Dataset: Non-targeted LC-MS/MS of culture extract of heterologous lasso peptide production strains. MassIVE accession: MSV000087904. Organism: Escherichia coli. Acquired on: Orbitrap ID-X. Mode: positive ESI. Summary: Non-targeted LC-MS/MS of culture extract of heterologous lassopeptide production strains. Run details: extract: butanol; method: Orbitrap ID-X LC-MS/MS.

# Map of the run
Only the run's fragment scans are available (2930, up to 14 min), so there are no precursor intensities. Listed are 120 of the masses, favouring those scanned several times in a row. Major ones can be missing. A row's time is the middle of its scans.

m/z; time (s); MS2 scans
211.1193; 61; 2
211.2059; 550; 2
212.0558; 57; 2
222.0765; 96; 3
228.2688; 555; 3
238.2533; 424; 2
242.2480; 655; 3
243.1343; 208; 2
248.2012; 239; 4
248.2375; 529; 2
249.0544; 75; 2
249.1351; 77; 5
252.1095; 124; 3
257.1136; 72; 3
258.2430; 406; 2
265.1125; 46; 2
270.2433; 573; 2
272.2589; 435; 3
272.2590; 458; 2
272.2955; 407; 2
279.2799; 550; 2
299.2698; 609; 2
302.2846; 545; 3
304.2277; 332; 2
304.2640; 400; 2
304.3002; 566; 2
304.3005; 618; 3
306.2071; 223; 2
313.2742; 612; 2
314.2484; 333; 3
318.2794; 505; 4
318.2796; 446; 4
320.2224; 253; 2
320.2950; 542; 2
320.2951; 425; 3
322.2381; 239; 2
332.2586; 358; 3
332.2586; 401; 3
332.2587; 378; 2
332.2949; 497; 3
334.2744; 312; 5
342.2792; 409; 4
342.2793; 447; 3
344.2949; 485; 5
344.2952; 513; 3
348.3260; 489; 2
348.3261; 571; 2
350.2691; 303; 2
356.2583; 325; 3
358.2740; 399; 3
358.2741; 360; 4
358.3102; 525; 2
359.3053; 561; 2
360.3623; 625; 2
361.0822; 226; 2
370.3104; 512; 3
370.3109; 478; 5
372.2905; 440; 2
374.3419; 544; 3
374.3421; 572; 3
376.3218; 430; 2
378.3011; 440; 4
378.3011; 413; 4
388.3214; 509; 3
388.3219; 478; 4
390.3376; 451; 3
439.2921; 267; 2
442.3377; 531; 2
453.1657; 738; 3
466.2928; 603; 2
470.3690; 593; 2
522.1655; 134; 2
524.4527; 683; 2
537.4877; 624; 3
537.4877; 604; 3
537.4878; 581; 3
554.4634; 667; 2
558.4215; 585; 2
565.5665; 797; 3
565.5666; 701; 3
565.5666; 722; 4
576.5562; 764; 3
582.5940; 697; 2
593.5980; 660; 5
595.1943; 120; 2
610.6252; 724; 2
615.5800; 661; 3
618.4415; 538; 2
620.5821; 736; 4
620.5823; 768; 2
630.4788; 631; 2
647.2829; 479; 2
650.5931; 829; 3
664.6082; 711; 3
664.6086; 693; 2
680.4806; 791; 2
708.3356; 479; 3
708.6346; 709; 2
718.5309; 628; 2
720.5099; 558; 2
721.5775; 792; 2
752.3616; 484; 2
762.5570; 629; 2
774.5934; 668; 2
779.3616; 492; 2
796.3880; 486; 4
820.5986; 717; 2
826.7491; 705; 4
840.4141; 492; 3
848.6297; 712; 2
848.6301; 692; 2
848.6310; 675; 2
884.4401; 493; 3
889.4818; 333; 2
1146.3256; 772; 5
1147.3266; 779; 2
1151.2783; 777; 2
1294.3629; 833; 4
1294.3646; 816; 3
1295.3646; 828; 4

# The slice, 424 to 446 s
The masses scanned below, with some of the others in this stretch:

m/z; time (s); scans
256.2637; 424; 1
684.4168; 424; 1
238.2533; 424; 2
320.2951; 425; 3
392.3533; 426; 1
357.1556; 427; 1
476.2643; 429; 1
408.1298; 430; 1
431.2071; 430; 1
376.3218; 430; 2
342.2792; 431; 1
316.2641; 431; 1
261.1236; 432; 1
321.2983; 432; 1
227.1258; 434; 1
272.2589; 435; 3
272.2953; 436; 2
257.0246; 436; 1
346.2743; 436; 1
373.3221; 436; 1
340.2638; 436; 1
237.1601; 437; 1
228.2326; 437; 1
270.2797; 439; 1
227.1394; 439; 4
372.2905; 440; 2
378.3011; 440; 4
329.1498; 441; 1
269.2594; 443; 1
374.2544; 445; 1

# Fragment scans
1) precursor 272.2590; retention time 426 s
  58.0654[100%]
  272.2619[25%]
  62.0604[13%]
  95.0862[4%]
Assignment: Composition C16H34NO2+; not identified further.
Annotated peaks: 58.0654 = C3H8N+; 62.0604 = C2H8NO+; 95.0862 = C7H11+

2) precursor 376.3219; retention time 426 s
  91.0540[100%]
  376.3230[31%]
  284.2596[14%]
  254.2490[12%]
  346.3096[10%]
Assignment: Composition C24H42NO2+; not identified further.
Annotated peaks: 91.0540 = C7H7+; 346.3096 = C23H40NO+; 376.3230 = precursor

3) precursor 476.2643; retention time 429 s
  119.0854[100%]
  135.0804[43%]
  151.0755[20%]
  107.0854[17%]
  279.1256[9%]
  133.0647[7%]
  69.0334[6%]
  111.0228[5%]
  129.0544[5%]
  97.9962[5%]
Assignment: Best ion formula, uncertain: C26H38NO7+.
Annotated peaks: 69.0334 = C4H5O+; 107.0854 = C8H11+; 119.0854 = C9H11+; 129.0544 = C6H9O3+; 133.0647 = C9H9O+; 135.0804 = C9H11O+; 151.0755 = C9H11O2+

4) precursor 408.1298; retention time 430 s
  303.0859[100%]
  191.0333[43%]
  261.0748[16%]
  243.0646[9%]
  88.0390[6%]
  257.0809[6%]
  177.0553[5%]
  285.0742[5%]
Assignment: The ion is best explained as C19H22NO9+.
Annotated peaks: 177.0553 = C10H9O3+; 191.0333 = C10H7O4+; 243.0646 = C14H11O4+; 257.0809 = C15H13O4+; 261.0748 = C14H13O5+; 303.0859 = C16H15O6+

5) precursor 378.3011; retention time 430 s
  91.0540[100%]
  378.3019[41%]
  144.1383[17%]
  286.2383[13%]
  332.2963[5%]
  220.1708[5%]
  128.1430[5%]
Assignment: Composition C23H40NO3+; not identified further.
Annotated peaks: 91.0540 = C7H7+; 128.1430 = C8H18N+; 144.1383 = C8H18NO+; 286.2383 = C16H32NO3+; 378.3019 = precursor

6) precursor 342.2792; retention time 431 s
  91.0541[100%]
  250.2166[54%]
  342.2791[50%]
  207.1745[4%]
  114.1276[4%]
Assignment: Composition C23H36NO+; not identified further.
Annotated peaks: 91.0541 = C7H7+; 114.1276 = C7H16N+; 207.1745 = C14H23O+; 250.2166 = C16H28NO+; 342.2791 = precursor

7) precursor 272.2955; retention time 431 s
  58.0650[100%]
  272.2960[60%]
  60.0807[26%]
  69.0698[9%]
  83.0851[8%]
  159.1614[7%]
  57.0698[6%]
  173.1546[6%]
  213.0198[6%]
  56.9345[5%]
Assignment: C17H38NO+; most likely C17H38NO as [M]+. No structure assigned.
Possible structures for C17H38NO [M]+ (probability): 2-hydroxytetradecyl(trimethyl)azanium, CCCCCCCCCCCCC(O)C[N+](C)(C)C 0.48; 14-hydroxytetradecyl(trimethyl)azanium, C[N+](C)(C)CCCCCCCCCCCCCCO 0.05; 3-hydroxytetradecyl(trimethyl)azanium, CCCCCCCCCCCC(O)CC[N+](C)(C)C 0.03; other 0.44
Annotated peaks: 57.0698 = C4H9+; 58.0650 = C3H8N+; 60.0807 = C3H10N+; 69.0698 = C5H9+; 83.0851 = C6H11+; 272.2960 = precursor

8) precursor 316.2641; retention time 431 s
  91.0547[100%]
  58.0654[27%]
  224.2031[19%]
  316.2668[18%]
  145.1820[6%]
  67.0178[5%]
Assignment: C21H34NO+; most likely C21H34NO as [M]+. No structure assigned. Class: Benzene and substituted derivatives.
Possible structures for C21H34NO [M]+ (probability): C=CC(=O)CCCCCCCCC[N+](C)(C)Cc1ccccc1 (in silico) 0.08; C=C(C)C(=O)CCCCCCCC[N+](C)(C)Cc1ccccc1 (in silico) 0.04; C=CCCCCCCCCC(=O)C[N+](C)(C)Cc1ccccc1 (in silico) 0.03; other 0.85
Annotated peaks: 58.0654 = C3H8N+; 67.0178 = C4H3O+; 91.0547 = C7H7+; 316.2668 = precursor

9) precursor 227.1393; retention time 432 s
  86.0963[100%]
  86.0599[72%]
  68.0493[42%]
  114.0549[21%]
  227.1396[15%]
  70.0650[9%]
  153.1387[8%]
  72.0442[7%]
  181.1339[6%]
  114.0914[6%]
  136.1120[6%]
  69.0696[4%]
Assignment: Formula C11H18N2O3, ion [M+H]+. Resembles cyclo(L-Leu-L-4-Hyp) (CC(C)CC1NC(=O)C2CC(O)CN2C1=O) but not peak for peak; possibly an isomer. (Organic acids and derivatives / Carboxylic acids and derivatives).
Annotated peaks: 68.0493 = C4H6N+; 69.0696 = C5H9+; 70.0650 = C4H8N+; 72.0442 = C3H6NO+; 86.0599 = C4H8NO+; 86.0963 = C5H12N+; 114.0549 = C5H8NO2+; 114.0914 = C6H12NO+; 136.1120 = C9H14N+; 153.1387 = C9H17N2+; 181.1339 = C10H17N2O+; 227.1396 = precursor

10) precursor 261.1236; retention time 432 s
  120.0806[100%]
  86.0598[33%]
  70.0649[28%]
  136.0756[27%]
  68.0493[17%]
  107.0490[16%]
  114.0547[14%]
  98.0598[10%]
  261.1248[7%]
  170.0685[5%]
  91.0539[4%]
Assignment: C14H17N2O3+; most likely C14H16N2O3 as [M+H]+. No structure assigned. Class: Carboxylic acids and derivatives.
Annotated peaks: 68.0493 = C4H6N+; 70.0649 = C4H8N+; 86.0598 = C4H8NO+; 91.0539 = C7H7+; 98.0598 = C5H8NO+; 107.0490 = C7H7O+; 114.0547 = C5H8NO2+; 120.0806 = C8H10N+; 136.0756 = C8H10NO+; 261.1248 = precursor

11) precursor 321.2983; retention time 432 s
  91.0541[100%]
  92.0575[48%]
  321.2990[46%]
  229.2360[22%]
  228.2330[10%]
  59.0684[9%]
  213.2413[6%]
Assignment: Composition C21H38NO+; not identified further. Class: Benzene and substituted derivatives. The selected precursor is its M+1 isotope peak.

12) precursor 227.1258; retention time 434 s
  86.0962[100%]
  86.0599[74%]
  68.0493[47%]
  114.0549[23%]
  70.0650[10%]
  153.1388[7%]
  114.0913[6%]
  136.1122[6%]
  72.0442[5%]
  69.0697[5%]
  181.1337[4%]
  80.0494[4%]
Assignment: Tentative formulas, best first: C8H15N6O2+, score 0.11. Fragments with one fitting formula: 153.1388 C9H17N2+, 136.1122 C9H14N+, 86.0962 C5H12N+, 70.0650 C4H8N+, 68.0493 C4H6N+. Possible markers: 86.0962 (leucine or isoleucine immonium).

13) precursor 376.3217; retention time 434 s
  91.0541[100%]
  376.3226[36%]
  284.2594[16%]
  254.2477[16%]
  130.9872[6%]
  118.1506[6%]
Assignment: Composition C24H42NO2+; not identified further.
Annotated peaks: 91.0541 = C7H7+; 254.2477 = C16H32NO+; 376.3226 = precursor

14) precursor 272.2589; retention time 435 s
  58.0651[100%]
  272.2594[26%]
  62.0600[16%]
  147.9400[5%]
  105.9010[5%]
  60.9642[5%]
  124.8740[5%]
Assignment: C16H34NO2+; most likely C16H33NO2 as [M+H]+. No structure assigned.
Possible structures for C16H33NO2 [M+H]+ (probability): 2-(Dodecyldimethylammonio)acetate, CCCCCCCCCCCC[N+](C)(C)CC(=O)[O-] 0.10; undecyl 3-(dimethylamino)propanoate, CCCCCCCCCCCOC(=O)CCN(C)C 0.03; other 0.87
Annotated peaks: 58.0651 = C3H8N+; 62.0600 = C2H8NO+; 272.2594 = precursor

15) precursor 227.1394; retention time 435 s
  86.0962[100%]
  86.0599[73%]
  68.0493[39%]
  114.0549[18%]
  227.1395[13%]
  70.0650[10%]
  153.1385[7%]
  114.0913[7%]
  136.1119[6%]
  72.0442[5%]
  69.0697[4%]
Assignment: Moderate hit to cyclo(L-Leu-L-4-Hyp), OC1CC2C(=O)NC(CC(C)C)C(=O)N2C1; C11H18N2O3 as [M+H]+. The formula is firmer than the structure. Compound class: Organic acids and derivatives / Carboxylic acids and derivatives.
Annotated peaks: 68.0493 = C4H6N+; 69.0697 = C5H9+; 70.0650 = C4H8N+; 72.0442 = C3H6NO+; 86.0599 = C4H8NO+; 86.0962 = C5H12N+; 114.0549 = C5H8NO2+; 114.0913 = C6H12NO+; 136.1119 = C9H14N+; 153.1385 = C9H17N2+; 227.1395 = precursor

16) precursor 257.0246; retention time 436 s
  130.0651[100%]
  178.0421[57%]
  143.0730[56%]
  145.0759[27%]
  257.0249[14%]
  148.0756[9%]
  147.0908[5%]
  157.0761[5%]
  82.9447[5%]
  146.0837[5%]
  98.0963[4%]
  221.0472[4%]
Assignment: Best ion formula, uncertain: C11H11Cl2N2O+.
Annotated peaks: 82.9447 = CHCl2+; 130.0651 = C9H8N+; 143.0730 = C10H9N+•; 145.0759 = C9H9N2+; 147.0908 = C9H11N2+; 148.0756 = C9H10NO+; 157.0761 = C10H9N2+; 178.0421 = C10H9ClN+; 221.0472 = C11H10ClN2O+; 257.0249 = precursor

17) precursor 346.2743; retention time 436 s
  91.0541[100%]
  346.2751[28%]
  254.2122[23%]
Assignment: Composition C22H36NO2+; not identified further.
Annotated peaks: 91.0541 = C7H7+; 254.2122 = C15H28NO2+; 346.2751 = precursor

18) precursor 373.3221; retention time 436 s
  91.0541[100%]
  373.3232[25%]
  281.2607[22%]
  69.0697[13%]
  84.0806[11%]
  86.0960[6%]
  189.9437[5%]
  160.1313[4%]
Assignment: Tentative formulas, best first: C24H41N2O+, score 0.80. If right, neutral C24H40N2O, [M+H]+. Assuming C24H41N2O+: peaks explained: 91.0541 C7H7+, 86.0960 C5H12N+, 84.0806 C5H10N+, 69.0697 C5H9+.

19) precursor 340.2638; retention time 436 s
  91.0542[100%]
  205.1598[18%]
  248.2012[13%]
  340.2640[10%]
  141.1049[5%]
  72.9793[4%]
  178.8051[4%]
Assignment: Best ion formula, uncertain: C23H34NO+.
Possible structures for C23H33NO [M+H]+ (probability): N-benzyl-6-(4-phenylbutoxy)hexan-1-amine, c1ccc(CCCCOCCCCCCNCc2ccccc2)cc1 0.20; 1-(9-benzyl-9-azabicyclo[3.3.1]nonan-3-yl)oct-7-en-1-one, C=CCCCCCC(=O)C1CC2CCCC(C1)N2Cc1ccccc1 0.06; 1-(8-benzyl-8-azabicyclo[3.2.1]octan-3-yl)non-8-en-1-one, C=CCCCCCCC(=O)C1CC2CCC(C1)N2Cc1ccccc1 0.05; O=C(CC1CCCCC1)C1CC2CCCC(C1)N2Cc1ccccc1 0.04; O=C(CCC1CCCCC1)C1CC2CCC(C1)N2Cc1ccccc1 0.03; other 0.62
Annotated peaks: 91.0542 = C7H7+; 248.2012 = C16H26NO+; 340.2640 = precursor

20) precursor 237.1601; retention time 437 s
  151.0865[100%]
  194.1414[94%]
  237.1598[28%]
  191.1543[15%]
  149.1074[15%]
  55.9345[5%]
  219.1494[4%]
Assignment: C13H21N2O2+; most likely C13H20N2O2 as [M+H]+. No structure assigned.
Annotated peaks: 149.1074 = C9H13N2+; 151.0865 = C8H11N2O+; 191.1543 = C12H19N2+; 194.1414 = C11H18N2O+•; 219.1494 = C13H19N2O+; 237.1598 = precursor

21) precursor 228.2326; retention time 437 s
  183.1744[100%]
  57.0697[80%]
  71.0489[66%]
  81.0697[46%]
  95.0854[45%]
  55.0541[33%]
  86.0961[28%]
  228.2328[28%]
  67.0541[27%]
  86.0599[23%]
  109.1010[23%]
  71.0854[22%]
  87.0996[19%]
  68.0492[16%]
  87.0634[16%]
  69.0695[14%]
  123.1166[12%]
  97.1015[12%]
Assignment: C14H30NO+; most likely C14H29NO as [M+H]+. No structure assigned.
Annotated peaks: 55.0541 = C4H7+; 57.0697 = C4H9+; 67.0541 = C5H7+; 68.0492 = C4H6N+; 69.0695 = C5H9+; 71.0489 = C4H7O+; 71.0854 = C5H11+; 81.0697 = C6H9+; 86.0599 = C4H8NO+; 86.0961 = C5H12N+; 95.0854 = C7H11+; 97.1015 = C7H13+; 109.1010 = C8H13+; 123.1166 = C9H15+; 183.1744 = C12H23O+; 228.2328 = precursor

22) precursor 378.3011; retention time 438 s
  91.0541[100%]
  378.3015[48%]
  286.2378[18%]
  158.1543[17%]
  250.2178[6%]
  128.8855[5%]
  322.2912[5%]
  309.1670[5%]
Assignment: Composition C23H40NO3+; not identified further.
Annotated peaks: 91.0541 = C7H7+; 158.1543 = C9H20NO+; 286.2378 = C16H32NO3+; 378.3015 = precursor

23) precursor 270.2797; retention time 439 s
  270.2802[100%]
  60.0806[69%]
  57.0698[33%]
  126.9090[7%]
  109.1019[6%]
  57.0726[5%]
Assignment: Composition C17H36NO+; not identified further. May be an in-source fragment.
Annotated peaks: 57.0698 = C4H9+; 60.0806 = C3H10N+; 109.1019 = C8H13+; 270.2802 = precursor

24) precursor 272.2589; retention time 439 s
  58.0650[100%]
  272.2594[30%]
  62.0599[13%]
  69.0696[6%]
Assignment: Composition C16H34NO2+; not identified further.
Annotated peaks: 58.0650 = C3H8N+; 62.0599 = C2H8NO+; 69.0696 = C5H9+; 272.2594 = precursor

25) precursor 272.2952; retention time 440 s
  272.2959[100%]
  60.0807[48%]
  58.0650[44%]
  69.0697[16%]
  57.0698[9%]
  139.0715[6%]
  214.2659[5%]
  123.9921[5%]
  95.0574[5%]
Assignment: C17H38NO+; most likely C17H38NO as [M]+. No structure assigned.
Possible structures for C17H38NO [M]+ (probability): 2-hydroxytetradecyl(trimethyl)azanium, CCCCCCCCCCCCC(O)C[N+](C)(C)C 0.48; 14-hydroxytetradecyl(trimethyl)azanium, C[N+](C)(C)CCCCCCCCCCCCCCO 0.05; 3-hydroxytetradecyl(trimethyl)azanium, CCCCCCCCCCCC(O)CC[N+](C)(C)C 0.03; other 0.44
Annotated peaks: 57.0698 = C4H9+; 58.0650 = C3H8N+; 60.0807 = C3H10N+; 69.0697 = C5H9+; 272.2959 = precursor

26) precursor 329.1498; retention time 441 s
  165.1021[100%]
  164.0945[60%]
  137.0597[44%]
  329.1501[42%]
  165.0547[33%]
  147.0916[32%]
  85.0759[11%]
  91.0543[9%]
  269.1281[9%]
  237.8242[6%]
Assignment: Composition C18H21N2O4+; not identified further.
Annotated peaks: 85.0759 = C4H9N2+; 91.0543 = C7H7+; 137.0597 = C8H9O2+; 147.0916 = C9H11N2+; 164.0945 = C9H12N2O+•; 165.0547 = C9H9O3+; 165.1021 = C9H13N2O+; 269.1281 = C16H17N2O2+; 329.1501 = precursor

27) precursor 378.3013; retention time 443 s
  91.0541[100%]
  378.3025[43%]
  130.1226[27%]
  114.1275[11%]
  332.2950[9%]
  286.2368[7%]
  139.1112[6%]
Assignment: Composition C23H40NO3+; not identified further.
Annotated peaks: 91.0541 = C7H7+; 114.1275 = C7H16N+; 130.1226 = C7H16NO+; 139.1112 = C9H15O+; 286.2368 = C16H32NO3+; 332.2950 = C22H38NO+; 378.3025 = precursor

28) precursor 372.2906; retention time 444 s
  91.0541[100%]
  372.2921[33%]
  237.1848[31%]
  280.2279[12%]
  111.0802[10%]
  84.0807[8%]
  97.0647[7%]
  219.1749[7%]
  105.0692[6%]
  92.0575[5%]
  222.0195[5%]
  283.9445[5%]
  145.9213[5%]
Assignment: Best ion formula, uncertain: C24H38NO2+.
Annotated peaks: 84.0807 = C5H10N+; 91.0541 = C7H7+; 97.0647 = C6H9O+; 105.0692 = C8H9+; 111.0802 = C7H11O+; 219.1749 = C15H23O+; 237.1848 = C15H25O2+; 372.2921 = precursor

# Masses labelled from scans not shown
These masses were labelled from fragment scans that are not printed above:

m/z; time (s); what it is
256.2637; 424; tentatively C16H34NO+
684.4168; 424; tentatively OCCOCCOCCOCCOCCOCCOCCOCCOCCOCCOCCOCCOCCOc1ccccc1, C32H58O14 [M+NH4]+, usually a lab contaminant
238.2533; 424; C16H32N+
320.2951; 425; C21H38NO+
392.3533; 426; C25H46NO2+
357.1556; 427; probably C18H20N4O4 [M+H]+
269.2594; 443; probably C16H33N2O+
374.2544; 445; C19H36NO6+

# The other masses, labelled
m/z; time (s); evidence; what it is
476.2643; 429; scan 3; tentatively C26H38NO7+
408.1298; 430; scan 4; C19H22NO9+
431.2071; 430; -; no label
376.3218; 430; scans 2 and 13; C24H42NO2+
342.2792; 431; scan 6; C23H36NO+
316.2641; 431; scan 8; probably C21H34NO [M]+
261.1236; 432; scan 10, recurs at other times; probably C14H16N2O3 [M+H]+ (perhaps background, or a peak's tail)
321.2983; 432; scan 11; perhaps an isotope peak of C21H38NO+
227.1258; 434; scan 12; no label
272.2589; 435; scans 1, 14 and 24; probably C16H33NO2 [M+H]+
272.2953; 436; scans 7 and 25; probably C17H38NO [M]+
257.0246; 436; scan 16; tentatively C11H11Cl2N2O+
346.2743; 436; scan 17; C22H36NO2+
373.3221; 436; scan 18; no label
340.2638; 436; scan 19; tentatively C23H34NO+
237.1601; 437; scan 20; probably C13H20N2O2 [M+H]+
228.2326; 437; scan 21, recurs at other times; probably C14H29NO [M+H]+ (perhaps background, or a peak's tail)
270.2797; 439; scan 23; C17H36NO+
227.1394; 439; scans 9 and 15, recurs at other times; tentatively cyclo(L-Leu-L-4-Hyp) or an isomer, C11H18N2O3 [M+H]+ (perhaps background, or a peak's tail)
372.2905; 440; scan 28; tentatively C24H38NO2+
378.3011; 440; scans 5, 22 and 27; C23H40NO3+
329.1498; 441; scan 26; C18H21N2O4+